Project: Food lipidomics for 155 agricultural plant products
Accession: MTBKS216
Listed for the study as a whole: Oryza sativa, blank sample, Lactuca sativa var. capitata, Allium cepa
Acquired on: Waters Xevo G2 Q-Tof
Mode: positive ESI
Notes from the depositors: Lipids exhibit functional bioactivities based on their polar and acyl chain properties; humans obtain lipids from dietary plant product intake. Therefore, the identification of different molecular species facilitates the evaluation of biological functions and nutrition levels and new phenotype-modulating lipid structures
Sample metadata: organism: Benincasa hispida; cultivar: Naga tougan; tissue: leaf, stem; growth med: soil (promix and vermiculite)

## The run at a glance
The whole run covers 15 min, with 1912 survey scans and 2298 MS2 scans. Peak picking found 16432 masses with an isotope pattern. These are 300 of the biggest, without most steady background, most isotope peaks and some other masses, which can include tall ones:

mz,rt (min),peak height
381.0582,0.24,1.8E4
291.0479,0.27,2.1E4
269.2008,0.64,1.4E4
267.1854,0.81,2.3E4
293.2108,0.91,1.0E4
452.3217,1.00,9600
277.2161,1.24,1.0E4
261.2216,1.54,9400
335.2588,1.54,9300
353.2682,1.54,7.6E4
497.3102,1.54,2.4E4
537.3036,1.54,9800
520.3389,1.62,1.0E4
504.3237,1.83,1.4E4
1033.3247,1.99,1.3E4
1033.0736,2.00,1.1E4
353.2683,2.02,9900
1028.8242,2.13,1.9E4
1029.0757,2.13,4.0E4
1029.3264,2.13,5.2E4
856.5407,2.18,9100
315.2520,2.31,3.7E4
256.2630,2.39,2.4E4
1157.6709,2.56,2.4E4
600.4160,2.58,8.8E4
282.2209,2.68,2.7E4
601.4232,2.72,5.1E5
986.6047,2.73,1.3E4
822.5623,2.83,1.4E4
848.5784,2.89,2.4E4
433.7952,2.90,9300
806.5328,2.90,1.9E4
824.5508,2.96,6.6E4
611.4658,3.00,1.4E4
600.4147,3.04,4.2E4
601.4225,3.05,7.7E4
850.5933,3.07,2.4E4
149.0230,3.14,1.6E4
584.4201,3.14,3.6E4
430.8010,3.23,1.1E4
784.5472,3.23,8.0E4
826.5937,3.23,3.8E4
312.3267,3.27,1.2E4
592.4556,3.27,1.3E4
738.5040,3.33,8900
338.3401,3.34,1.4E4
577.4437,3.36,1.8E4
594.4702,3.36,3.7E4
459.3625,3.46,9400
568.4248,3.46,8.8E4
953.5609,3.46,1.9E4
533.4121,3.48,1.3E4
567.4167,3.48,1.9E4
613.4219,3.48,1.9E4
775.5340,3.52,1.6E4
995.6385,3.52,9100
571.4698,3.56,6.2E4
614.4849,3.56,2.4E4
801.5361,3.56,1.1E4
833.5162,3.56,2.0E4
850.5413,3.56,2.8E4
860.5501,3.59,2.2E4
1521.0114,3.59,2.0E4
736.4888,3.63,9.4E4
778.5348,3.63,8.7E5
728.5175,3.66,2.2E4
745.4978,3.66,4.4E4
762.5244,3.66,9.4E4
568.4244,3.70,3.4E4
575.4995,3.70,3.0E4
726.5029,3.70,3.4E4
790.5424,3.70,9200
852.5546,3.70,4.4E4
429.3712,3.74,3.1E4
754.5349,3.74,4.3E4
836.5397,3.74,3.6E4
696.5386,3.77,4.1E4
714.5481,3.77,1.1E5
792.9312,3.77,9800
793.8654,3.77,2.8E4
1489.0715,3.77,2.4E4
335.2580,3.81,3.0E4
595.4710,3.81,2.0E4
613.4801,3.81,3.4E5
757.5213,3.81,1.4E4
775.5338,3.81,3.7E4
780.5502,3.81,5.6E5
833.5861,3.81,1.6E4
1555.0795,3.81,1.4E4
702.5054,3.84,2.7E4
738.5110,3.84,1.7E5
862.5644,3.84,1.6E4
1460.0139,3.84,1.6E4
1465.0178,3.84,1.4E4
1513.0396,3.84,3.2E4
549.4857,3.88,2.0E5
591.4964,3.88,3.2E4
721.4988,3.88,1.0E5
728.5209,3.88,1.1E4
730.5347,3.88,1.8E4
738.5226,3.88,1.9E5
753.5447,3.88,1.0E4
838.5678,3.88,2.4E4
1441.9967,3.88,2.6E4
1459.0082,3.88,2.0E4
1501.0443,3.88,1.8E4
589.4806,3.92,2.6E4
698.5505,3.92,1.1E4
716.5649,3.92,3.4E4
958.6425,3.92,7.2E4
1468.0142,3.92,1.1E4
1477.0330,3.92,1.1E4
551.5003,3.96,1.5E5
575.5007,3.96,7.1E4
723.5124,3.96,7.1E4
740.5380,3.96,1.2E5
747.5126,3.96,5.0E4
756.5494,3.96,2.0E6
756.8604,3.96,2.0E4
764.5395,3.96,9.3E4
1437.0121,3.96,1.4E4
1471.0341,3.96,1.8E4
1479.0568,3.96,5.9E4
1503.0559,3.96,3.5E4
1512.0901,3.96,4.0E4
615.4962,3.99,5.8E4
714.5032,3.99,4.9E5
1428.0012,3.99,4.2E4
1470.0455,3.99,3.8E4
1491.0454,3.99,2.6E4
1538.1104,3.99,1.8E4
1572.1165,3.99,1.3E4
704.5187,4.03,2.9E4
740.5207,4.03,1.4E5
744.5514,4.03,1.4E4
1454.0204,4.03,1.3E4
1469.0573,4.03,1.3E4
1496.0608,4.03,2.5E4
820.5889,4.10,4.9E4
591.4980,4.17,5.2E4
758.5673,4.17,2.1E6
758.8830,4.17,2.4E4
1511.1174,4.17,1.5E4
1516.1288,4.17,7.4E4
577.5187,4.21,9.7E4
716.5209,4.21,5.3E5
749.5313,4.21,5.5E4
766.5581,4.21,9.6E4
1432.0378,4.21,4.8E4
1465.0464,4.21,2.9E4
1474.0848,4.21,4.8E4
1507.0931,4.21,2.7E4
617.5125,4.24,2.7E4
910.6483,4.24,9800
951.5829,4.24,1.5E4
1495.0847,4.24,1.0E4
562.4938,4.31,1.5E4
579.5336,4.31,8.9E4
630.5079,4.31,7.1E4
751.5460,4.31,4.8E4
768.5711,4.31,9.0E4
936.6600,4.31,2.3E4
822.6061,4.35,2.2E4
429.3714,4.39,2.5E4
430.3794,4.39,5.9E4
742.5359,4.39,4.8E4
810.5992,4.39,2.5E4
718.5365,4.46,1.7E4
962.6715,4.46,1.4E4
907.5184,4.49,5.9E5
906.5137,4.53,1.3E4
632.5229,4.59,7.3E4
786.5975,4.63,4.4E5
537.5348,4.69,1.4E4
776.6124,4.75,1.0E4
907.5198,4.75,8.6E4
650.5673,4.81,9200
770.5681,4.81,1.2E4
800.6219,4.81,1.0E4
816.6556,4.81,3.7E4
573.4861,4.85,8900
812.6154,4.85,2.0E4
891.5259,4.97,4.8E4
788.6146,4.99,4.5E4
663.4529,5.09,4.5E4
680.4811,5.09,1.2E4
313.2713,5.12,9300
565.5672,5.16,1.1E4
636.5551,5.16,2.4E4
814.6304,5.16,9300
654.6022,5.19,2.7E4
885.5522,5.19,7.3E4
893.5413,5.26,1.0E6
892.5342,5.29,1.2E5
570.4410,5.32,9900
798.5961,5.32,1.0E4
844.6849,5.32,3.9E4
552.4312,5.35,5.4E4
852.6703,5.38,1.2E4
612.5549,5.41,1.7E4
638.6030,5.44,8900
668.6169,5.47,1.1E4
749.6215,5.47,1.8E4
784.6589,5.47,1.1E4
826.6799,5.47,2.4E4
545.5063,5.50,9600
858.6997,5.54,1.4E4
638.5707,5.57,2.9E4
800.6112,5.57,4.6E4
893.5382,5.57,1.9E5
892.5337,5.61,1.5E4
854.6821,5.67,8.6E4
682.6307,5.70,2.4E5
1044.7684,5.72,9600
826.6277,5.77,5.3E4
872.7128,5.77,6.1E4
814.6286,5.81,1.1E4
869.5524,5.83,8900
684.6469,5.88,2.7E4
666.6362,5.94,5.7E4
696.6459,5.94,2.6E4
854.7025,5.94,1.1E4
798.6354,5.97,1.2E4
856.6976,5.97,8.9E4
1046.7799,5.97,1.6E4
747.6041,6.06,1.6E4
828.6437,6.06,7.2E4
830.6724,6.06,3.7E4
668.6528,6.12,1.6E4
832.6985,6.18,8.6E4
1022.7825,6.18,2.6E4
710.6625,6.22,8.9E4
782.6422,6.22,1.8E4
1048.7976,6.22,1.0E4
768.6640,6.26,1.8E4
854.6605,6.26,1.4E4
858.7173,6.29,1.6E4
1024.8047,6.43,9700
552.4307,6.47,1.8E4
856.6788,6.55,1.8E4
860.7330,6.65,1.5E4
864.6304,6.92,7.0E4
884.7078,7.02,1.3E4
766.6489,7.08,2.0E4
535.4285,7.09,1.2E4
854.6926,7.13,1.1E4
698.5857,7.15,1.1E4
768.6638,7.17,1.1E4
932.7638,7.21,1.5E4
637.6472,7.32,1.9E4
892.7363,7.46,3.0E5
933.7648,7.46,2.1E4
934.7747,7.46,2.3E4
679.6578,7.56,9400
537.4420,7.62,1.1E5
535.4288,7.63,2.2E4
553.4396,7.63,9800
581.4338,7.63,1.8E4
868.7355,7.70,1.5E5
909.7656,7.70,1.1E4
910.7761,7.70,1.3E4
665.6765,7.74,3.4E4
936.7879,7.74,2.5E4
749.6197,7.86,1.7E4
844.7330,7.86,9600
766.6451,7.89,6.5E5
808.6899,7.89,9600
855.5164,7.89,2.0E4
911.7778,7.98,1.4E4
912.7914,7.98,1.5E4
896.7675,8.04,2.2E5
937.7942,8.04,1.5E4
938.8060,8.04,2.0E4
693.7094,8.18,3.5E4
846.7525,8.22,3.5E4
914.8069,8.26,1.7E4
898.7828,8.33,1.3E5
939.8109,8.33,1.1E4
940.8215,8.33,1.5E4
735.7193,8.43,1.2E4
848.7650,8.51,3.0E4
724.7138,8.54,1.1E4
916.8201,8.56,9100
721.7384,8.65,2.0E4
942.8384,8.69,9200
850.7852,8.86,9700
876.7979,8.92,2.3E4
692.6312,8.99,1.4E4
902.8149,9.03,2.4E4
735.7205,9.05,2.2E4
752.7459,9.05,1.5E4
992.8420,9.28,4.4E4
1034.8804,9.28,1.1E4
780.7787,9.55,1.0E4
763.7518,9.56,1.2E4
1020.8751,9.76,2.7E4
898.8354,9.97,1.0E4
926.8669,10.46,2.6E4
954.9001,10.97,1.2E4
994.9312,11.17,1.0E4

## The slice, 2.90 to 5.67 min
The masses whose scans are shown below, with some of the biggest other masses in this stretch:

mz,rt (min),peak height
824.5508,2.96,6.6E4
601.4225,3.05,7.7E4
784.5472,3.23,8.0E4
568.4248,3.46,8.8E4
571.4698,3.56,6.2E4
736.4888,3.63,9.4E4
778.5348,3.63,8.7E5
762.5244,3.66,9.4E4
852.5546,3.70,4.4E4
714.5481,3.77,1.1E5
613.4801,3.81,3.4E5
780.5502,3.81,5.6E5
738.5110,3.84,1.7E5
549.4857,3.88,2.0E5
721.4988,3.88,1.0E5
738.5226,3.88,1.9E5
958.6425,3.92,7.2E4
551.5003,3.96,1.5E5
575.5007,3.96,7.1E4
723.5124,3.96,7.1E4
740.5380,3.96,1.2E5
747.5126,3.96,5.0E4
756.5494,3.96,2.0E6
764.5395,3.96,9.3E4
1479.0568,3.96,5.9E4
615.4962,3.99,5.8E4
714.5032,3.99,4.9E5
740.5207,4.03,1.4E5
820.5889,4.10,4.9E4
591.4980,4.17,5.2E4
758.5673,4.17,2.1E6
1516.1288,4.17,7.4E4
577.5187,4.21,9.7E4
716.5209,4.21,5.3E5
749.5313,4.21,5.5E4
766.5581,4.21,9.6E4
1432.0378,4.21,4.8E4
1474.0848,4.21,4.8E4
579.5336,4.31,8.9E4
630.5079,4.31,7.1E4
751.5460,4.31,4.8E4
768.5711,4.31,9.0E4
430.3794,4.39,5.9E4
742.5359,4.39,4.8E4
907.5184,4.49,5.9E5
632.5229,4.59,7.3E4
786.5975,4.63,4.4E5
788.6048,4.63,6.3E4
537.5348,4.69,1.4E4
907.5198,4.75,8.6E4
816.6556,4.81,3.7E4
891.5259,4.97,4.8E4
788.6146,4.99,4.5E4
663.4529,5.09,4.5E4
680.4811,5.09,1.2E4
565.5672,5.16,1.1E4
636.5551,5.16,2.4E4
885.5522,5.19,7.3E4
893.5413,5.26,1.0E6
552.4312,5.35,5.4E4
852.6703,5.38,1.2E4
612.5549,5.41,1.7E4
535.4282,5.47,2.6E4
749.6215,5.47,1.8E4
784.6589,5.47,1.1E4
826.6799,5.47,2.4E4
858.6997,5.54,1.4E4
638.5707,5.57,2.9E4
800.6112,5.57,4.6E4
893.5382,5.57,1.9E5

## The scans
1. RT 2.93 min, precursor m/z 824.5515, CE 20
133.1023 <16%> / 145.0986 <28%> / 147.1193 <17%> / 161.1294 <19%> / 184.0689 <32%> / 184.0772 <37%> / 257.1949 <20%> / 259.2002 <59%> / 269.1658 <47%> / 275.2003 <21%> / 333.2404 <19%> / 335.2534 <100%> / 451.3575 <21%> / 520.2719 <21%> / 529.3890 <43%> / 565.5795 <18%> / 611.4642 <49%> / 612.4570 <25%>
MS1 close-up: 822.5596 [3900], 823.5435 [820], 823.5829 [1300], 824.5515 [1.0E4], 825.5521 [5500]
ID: No confident match or formula.

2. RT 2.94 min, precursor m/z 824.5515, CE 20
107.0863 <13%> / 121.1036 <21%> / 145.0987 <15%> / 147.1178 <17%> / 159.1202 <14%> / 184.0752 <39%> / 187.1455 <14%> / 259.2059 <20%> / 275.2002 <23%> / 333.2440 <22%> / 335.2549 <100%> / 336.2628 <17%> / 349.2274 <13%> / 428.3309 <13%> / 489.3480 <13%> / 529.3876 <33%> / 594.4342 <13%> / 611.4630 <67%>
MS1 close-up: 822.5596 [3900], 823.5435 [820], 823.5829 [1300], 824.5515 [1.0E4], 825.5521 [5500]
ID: Low-mass fragments fit 107.0863 C8H11+.

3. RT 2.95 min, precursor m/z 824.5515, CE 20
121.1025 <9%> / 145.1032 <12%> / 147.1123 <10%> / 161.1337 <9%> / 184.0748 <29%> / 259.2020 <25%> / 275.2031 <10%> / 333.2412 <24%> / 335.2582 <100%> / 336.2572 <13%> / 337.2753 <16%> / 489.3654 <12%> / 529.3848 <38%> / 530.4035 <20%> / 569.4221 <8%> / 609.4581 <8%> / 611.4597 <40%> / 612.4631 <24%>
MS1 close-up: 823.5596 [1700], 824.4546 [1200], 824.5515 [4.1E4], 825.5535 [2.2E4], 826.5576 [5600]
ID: Low-mass fragments fit 147.1123 C6H15N2O2+.

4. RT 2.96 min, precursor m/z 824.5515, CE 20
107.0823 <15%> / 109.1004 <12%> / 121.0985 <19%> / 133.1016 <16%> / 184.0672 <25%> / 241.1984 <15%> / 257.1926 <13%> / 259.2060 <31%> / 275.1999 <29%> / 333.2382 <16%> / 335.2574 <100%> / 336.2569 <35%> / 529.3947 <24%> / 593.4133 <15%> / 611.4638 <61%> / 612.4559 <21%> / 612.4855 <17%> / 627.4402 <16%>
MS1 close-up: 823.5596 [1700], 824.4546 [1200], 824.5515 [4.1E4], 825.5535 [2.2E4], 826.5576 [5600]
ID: Low-mass fragments fit 133.1016 C10H13+, 109.1004 C8H13+.

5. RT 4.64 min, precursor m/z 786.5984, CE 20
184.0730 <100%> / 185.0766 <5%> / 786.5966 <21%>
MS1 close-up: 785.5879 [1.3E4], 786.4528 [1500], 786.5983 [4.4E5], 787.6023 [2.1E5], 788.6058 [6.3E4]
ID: Ion formula C44H85NO8P+; adduct and structure open. Confidence 0.90. Class: Glycerophospholipids. This scan alone may not settle the call.
Peak formulas, by exact mass: 184.0730 C5H15NO4P+; 786.5966 precursor

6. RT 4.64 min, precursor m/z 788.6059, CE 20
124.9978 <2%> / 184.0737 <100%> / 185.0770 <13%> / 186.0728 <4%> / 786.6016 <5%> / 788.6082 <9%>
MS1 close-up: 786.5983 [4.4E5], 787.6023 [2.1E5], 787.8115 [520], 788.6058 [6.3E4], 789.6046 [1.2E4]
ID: Ion formula C44H85NO8P+; adduct and structure open. Confidence 0.97. Class: Glycerophospholipids. What was isolated is the M+2 isotope of that ion.

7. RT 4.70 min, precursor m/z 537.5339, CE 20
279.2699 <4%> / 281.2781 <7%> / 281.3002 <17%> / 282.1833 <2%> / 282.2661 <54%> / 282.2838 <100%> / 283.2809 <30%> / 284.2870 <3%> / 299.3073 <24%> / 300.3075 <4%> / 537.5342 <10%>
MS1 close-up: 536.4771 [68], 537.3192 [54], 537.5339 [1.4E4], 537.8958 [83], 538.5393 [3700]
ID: Tentative composition C34H69N2O2+. The call may need more than this one scan. Much of the strong signal is not assigned to this ion.

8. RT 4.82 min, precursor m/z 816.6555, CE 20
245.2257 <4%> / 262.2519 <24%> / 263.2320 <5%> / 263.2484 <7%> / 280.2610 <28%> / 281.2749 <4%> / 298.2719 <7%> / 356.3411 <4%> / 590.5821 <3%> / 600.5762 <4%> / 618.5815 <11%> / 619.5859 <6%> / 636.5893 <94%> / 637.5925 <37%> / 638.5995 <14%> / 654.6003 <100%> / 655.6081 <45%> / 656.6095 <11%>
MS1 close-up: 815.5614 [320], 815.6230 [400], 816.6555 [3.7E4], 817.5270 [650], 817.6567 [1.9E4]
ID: A weak lead: HexCer 40:1;O4, C46H89NO10, [M+H]+. Confidence 0.66.
Peak formulas, by exact mass: 245.2257 C18H29+; 262.2519 C18H32N+; 618.5815 C40H76NO3+; 636.5893 C40H78NO4+; 638.5995 C44H78O2+•; 654.6003 C40H80NO5+

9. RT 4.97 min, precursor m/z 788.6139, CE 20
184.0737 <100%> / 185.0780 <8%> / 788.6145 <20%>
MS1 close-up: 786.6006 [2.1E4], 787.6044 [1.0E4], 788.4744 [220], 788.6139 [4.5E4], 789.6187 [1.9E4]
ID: Probably PC 36:1, C44H86NO8P, as [M+H]+. Confidence 0.85.
Peak formulas, by exact mass: 184.0737 C5H15NO4P+; 788.6145 precursor

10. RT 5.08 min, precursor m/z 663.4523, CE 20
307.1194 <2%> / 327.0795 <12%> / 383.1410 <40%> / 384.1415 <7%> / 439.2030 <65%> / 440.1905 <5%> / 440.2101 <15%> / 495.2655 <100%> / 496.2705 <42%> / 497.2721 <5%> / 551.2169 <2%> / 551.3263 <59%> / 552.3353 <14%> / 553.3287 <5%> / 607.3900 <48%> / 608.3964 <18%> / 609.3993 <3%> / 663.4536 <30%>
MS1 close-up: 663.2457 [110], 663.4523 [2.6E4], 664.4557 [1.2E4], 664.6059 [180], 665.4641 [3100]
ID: [M+H]+ of Tris(2,4-di-tert-butylphenyl)phosphate (C42H63O4P); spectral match. CC(C)(C)c1ccc(OP(=O)(Oc2ccc(C(C)(C)C)cc2C(C)(C)C)Oc2ccc(C(C)(C)C)cc2C(C)(C)C)c(C(C)(C)C)c1.
Peak formulas, by exact mass: 383.1410 C22H24O4P+; 439.2030 C26H32O4P+; 440.2101 C26H33O4P+•; 495.2655 C30H40O4P+; 551.3263 C34H48O4P+; 552.3353 C34H49O4P+•; 607.3900 C38H56O4P+ (C4H8 lost); 608.3964 C38H57O4P+•; 663.4536 precursor

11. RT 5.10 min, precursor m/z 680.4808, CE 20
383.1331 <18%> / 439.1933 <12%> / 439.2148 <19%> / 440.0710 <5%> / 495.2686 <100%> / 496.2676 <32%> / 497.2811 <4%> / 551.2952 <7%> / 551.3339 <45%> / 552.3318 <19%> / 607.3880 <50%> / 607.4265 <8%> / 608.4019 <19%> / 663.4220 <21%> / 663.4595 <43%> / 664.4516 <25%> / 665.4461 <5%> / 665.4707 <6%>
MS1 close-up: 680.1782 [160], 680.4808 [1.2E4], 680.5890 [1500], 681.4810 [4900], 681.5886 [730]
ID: Elutes with scan 10, and the two masses fit one molecule, C42H63O4P, as [M+H]+ there and [M+NH4]+ here. The ion is then C42H67NO4P+.

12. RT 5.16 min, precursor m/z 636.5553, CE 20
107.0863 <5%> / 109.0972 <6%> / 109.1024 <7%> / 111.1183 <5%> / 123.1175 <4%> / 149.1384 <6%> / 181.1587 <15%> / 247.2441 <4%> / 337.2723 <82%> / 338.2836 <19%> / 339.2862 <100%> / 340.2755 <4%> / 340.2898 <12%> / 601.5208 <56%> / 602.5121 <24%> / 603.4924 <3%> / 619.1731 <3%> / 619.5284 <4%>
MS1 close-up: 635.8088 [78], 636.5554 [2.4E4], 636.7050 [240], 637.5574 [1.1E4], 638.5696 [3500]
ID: Ion formula C39H74NO5+; adduct and structure open. Confidence 1.00.
Peak formulas, by exact mass: 107.0863 C8H11+; 123.1175 C9H15+; 181.1587 C12H21O+; 337.2723 C21H37O3+; 338.2836 C24H36N+; 601.5208 C39H69O4+ (H2O + NH3 lost); 602.5121 C38H68NO4+

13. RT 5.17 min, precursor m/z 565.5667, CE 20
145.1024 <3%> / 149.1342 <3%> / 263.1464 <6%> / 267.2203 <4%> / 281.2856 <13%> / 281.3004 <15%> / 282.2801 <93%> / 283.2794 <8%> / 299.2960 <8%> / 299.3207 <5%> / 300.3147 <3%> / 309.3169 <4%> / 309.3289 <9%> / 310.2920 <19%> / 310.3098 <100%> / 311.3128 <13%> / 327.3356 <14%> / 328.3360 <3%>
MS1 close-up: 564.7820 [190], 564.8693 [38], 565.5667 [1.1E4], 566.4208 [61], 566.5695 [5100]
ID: Tentatively N-[2-(hexadecanoylamino)ethyl]octadecanamide, CCCCCCCCCCCCCCCCCC(=O)NCCNC(=O)CCCCCCCCCCCCCCC or a related isomer (C36H72N2O2, [M+H]+). This scan alone may not settle the call. Confidence 0.69.
Peak formulas, by exact mass: 282.2801 C18H36NO+; 299.2960 C19H39O2+; 309.3169 C21H41O+; 310.3098 C20H40NO+; 327.3356 C20H43N2O+

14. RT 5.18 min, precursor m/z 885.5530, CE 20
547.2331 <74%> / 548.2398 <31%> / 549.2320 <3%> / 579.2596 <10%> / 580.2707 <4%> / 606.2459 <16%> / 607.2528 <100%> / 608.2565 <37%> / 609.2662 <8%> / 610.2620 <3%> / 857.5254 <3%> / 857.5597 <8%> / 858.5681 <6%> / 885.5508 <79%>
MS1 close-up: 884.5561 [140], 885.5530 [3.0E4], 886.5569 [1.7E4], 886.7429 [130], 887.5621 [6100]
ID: C55H73N4O6+; most likely C55H72N4O6 as [M+H]+. No structure assigned. Confidence 0.90. Class: Tetrapyrroles and derivatives.
Peak formulas, by exact mass: 547.2331 C33H31N4O4+; 548.2398 C33H32N4O4+•; 579.2596 C34H35N4O5+; 606.2459 C35H34N4O6+•; 607.2528 C35H35N4O6+; 857.5597 C54H73N4O5+ (CO lost); 885.5508 precursor

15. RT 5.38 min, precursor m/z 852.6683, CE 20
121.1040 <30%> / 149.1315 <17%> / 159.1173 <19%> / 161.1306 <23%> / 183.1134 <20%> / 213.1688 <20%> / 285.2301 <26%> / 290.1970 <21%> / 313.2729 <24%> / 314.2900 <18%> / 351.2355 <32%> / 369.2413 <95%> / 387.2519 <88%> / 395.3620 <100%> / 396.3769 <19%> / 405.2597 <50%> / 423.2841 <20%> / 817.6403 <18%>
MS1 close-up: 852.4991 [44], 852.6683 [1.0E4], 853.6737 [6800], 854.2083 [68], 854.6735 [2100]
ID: Low-mass fragments fit 159.1173 C12H15+.

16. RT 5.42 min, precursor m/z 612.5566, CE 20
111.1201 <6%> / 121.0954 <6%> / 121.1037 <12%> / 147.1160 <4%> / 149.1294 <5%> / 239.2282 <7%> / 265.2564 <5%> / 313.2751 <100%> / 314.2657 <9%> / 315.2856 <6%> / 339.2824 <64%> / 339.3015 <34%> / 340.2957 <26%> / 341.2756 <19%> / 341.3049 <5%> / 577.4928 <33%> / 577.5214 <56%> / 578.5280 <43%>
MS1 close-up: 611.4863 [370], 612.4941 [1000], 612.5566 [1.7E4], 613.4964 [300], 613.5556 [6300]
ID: C37H74NO5+; most likely C37H70O5 as [M+NH4]+. No structure assigned. Confidence 0.93. Class: Glycerolipids. This scan alone may not settle the call.
Peak formulas, by exact mass: 147.1160 C11H15+; 313.2751 C19H37O3+; 577.5214 C37H69O4+ (H2O + NH3 lost)

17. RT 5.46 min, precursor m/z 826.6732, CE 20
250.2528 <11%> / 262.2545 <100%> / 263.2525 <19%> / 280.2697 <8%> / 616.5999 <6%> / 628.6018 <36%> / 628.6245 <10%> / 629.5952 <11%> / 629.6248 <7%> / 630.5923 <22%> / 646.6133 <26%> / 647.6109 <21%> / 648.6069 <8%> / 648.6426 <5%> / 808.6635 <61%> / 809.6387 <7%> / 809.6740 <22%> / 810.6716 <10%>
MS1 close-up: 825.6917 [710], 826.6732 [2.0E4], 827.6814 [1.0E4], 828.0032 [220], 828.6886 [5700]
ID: Ion formula C48H92NO9+; adduct and structure open. Confidence 0.98. Class: Sphingolipids.
Peak formulas, by exact mass: 250.2528 C17H32N+; 616.5999 C41H78NO2+; 628.6018 C42H78NO2+; 628.6245 C39H82NO4+; 629.6248 C43H81O2+; 630.5923 C42H78O3+•; 646.6133 C42H80NO3+; 647.6109 C46H79O+; 648.6069 C45H78NO+; 648.6426 C46H82N+; 808.6635 C48H90NO8+ (H2O lost); 809.6740 C48H91NO8+•

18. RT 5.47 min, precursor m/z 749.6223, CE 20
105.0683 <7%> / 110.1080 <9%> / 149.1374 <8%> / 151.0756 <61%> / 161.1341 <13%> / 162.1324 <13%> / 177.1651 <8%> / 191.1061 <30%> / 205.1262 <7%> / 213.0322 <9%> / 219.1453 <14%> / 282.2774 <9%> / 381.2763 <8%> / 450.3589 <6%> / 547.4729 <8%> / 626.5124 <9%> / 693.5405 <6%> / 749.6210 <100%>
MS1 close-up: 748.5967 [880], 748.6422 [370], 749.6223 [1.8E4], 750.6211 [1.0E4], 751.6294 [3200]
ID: Tentative composition C53H81O2+. This scan alone may not settle the call.

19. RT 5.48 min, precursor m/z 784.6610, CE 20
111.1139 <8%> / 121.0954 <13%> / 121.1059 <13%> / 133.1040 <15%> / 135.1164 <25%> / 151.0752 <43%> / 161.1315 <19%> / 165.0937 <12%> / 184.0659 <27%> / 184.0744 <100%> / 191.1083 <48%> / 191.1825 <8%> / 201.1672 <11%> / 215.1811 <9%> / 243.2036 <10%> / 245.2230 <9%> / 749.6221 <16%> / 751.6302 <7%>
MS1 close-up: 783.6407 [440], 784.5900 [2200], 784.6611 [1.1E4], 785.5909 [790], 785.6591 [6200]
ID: Low-mass fragments fit 135.1164 C10H15+.

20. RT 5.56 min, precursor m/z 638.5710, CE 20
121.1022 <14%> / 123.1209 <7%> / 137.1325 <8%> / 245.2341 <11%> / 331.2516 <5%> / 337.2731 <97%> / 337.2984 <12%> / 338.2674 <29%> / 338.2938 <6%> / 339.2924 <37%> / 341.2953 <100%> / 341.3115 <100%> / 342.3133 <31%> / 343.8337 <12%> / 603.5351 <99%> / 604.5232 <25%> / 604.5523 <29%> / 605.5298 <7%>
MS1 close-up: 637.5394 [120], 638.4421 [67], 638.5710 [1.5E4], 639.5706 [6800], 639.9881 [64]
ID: Ion formula C39H76NO5+; adduct and structure open. Confidence 1.00. Class: Glycerolipids.
Peak formulas, by exact mass: 137.1325 C10H17+; 337.2731 C21H37O3+; 338.2674 C20H36NO3+; 339.2924 C24H37N+•; 603.5351 C39H71O4+ (H2O + NH3 lost)

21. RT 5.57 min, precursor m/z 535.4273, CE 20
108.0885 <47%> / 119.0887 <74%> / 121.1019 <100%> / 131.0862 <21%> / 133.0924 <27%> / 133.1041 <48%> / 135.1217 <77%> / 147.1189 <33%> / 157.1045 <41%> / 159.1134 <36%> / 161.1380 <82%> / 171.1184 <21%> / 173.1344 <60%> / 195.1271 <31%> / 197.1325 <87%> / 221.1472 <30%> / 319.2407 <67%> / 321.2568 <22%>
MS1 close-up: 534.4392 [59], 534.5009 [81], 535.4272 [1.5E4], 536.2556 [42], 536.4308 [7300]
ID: Tentative composition C40H55+. Much of the strong signal is not assigned to this ion.

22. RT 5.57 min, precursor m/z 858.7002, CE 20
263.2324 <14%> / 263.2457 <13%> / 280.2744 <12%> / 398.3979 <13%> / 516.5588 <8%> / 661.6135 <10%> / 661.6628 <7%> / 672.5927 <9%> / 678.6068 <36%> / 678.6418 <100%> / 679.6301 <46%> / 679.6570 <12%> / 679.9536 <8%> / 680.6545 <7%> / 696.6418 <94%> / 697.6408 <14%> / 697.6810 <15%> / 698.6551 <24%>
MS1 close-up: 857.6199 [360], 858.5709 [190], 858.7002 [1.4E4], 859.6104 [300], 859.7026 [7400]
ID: Probably HexCer 43:1;O4, C49H95NO10, as [M+H]+. Confidence 0.87.
Peak formulas, by exact mass: 398.3979 C25H52NO2+; 661.6135 C43H81O4+; 661.6628 C48H85+; 678.6068 C42H80NO5+; 678.6418 C43H84NO4+; 679.6570 C44H87O4+; 680.6545 C43H86NO4+; 696.6418 C47H84O3+•; 698.6551 C47H86O3+•

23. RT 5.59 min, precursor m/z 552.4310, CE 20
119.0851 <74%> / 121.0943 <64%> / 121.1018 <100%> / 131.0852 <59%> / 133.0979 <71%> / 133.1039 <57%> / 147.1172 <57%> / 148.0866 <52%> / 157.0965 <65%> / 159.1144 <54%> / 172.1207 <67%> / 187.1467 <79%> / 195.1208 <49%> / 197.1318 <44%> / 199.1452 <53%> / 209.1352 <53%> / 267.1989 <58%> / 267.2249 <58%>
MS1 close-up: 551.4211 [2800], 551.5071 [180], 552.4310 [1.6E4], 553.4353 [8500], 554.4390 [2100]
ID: Low-mass fragments fit 148.0866 C8H10N3+, 147.1172 C11H15+, 131.0852 C10H11+, 119.0851 C9H11+.

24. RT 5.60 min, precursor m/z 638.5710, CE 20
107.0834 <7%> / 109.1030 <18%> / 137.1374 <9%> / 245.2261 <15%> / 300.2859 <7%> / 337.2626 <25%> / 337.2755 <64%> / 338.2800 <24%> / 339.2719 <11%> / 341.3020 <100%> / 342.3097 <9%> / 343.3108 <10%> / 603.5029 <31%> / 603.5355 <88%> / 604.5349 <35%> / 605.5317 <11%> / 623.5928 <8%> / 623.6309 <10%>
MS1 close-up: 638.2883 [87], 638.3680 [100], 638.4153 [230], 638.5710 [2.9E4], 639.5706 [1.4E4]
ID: Ion formula C39H76NO5+; adduct and structure open. This scan alone may not settle the call. Confidence 0.98.
Peak formulas, by exact mass: 245.2261 C18H29+; 337.2626 C20H35NO3+•; 337.2755 C21H37O3+; 603.5355 C39H71O4+ (H2O + NH3 lost)

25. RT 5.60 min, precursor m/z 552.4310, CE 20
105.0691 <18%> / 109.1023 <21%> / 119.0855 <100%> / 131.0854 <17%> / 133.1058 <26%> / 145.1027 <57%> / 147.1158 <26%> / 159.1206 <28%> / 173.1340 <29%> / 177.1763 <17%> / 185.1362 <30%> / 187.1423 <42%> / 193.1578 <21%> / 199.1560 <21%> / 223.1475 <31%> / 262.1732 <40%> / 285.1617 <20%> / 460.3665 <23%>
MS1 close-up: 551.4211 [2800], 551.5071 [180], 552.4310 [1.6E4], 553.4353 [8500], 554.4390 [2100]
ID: Low-mass fragments fit 131.0854 C10H11+, 119.0855 C9H11+, 105.0691 C8H9+.

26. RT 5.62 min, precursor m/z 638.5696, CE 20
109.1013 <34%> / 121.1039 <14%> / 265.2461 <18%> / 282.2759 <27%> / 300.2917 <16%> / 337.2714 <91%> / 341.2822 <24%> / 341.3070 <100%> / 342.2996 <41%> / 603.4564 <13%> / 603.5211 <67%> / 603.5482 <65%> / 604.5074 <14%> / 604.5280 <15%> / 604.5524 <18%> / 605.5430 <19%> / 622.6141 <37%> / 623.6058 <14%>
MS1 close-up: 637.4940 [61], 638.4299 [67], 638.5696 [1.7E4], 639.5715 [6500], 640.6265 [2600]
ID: Ion formula C39H76NO5+; adduct and structure open.

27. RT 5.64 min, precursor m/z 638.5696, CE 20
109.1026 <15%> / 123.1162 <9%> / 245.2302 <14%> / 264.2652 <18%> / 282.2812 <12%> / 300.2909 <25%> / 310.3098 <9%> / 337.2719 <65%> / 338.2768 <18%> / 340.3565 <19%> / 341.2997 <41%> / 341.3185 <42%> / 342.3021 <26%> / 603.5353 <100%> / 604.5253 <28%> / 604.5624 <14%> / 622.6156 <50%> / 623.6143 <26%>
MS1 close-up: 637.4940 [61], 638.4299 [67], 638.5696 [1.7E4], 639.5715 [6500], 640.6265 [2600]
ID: Ion formula C39H76NO5+; adduct and structure open. This scan alone may not settle the call.

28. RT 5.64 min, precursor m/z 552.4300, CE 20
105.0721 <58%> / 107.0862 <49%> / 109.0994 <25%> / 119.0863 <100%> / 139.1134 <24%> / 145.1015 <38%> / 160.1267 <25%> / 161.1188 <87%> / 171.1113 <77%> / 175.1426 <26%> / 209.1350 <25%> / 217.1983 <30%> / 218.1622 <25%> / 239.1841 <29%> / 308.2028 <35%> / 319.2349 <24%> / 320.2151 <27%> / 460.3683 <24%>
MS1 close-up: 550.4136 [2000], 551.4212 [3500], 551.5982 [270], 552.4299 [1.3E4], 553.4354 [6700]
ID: Low-mass fragments fit 145.1015 C11H13+, 119.0863 C9H11+, 107.0862 C8H11+.

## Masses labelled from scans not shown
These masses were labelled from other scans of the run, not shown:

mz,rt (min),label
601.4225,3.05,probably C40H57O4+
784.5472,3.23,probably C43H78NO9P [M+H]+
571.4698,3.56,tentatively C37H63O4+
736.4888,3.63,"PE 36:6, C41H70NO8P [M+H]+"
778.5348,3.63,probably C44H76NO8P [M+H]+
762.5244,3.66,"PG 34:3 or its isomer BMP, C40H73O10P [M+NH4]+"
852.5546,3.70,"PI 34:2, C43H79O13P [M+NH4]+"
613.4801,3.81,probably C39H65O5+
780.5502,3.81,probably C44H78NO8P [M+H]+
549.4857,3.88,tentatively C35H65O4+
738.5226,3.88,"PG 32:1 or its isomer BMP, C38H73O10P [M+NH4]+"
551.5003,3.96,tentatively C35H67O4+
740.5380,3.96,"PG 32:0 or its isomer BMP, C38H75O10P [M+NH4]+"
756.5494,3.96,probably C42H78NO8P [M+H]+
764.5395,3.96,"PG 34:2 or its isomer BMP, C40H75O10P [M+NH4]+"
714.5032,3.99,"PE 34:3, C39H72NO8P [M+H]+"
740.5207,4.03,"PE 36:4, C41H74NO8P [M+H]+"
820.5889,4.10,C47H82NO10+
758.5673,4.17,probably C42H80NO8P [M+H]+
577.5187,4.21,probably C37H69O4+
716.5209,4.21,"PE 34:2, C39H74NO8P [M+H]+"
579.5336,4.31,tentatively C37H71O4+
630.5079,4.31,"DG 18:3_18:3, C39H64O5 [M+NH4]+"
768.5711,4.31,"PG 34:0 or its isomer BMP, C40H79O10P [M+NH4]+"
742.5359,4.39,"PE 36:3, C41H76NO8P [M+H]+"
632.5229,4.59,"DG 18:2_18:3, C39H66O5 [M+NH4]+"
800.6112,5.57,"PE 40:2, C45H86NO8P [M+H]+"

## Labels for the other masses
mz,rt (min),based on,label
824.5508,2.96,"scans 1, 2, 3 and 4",not assigned
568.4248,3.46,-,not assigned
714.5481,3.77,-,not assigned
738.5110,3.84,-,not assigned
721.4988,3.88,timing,probably [M+H]+ of the molecule that gives 738.5226 (PG 32:1 or its isomer BMP)
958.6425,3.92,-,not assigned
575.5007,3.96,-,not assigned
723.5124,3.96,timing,probably [M+H]+ of the molecule that gives 740.5380 (PG 32:0 or its isomer BMP)
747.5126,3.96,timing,probably [M+H]+ of the molecule that gives 764.5395 (PG 34:2 or its isomer BMP)
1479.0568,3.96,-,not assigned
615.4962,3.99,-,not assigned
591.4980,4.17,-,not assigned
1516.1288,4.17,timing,probably [2M+H]+ of the molecule that gives 758.5673 (C42H80NO8P)
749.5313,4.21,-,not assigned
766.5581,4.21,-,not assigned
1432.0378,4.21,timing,probably [2M+H]+ of the molecule that gives 716.5209 (PE 34:2)
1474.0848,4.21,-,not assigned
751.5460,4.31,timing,probably [M+H]+ of the molecule that gives 768.5711 (PG 34:0 or its isomer BMP)
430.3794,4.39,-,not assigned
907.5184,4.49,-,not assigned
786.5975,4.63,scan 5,probably C44H85NO8P+
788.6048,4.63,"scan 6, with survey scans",probably an isotope peak of 786.5975
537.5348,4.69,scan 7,tentatively C34H69N2O2+ (the spectrum may be mixed)
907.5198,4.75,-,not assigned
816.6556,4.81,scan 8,"tentatively HexCer 40:1;O4, C46H89NO10 [M+H]+"
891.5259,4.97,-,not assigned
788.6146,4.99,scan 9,"likely PC 36:1, C44H86NO8P [M+H]+"
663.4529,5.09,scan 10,"putatively Tris(2,4-di-tert-butylphenyl)phosphate, C42H63O4P [M+H]+, usually a lab contaminant"
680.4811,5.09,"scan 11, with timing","probably [M+NH4]+ of the molecule that gives 663.4529 (putatively Tris(2,4-di-tert-butylphenyl)phosphate), usually a lab contaminant"
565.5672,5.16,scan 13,"tentatively N-[2-(hexadecanoylamino)ethyl]octadecanamide or an isomer, C36H72N2O2 [M+H]+, usually a lab contaminant"
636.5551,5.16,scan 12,C39H74NO5+
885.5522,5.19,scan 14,probably C55H72N4O6 [M+H]+
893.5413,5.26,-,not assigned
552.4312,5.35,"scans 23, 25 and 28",not assigned
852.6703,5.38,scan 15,not assigned
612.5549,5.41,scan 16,probably C37H70O5 [M+NH4]+
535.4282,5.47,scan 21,tentatively C40H55+ (the spectrum may be mixed)
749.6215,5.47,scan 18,tentatively C53H81O2+
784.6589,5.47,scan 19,not assigned
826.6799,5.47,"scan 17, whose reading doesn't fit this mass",not assigned
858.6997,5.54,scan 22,"likely HexCer 43:1;O4, C49H95NO10 [M+H]+"
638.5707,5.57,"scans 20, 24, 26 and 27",C39H76NO5+
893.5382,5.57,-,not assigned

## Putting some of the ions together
- At 3.88 min, 2 masses probably come from one molecule, PG 32:1 or its isomer BMP (C38H73O10P): 738.5226 [M+NH4]+ and 721.4988 [M+H]+.
- At 3.96 min, 2 masses probably come from one molecule, PG 32:0 or its isomer BMP (C38H75O10P): 740.5380 [M+NH4]+ and 723.5124 [M+H]+.
- At 3.96 min, 2 masses probably come from one molecule, PG 34:2 or its isomer BMP (C40H75O10P): 764.5395 [M+NH4]+ and 747.5126 [M+H]+.
- At 4.17 min, 2 masses probably come from one molecule, C42H80NO8P: 758.5673 [M+H]+ and 1516.1288 [2M+H]+.
- At 4.21 min, 2 masses probably come from one molecule, PE 34:2 (C39H74NO8P): 716.5209 [M+H]+ and 1432.0378 [2M+H]+.
- At 4.31 min, 2 masses probably come from one molecule, PG 34:0 or its isomer BMP (C40H79O10P): 768.5711 [M+NH4]+ and 751.5460 [M+H]+.
- At 5.09 min, 2 masses probably come from one molecule, putatively Tris(2,4-di-tert-butylphenyl)phosphate (C42H63O4P), usually a lab contaminant: 663.4529 [M+H]+ and 680.4811 [M+NH4]+.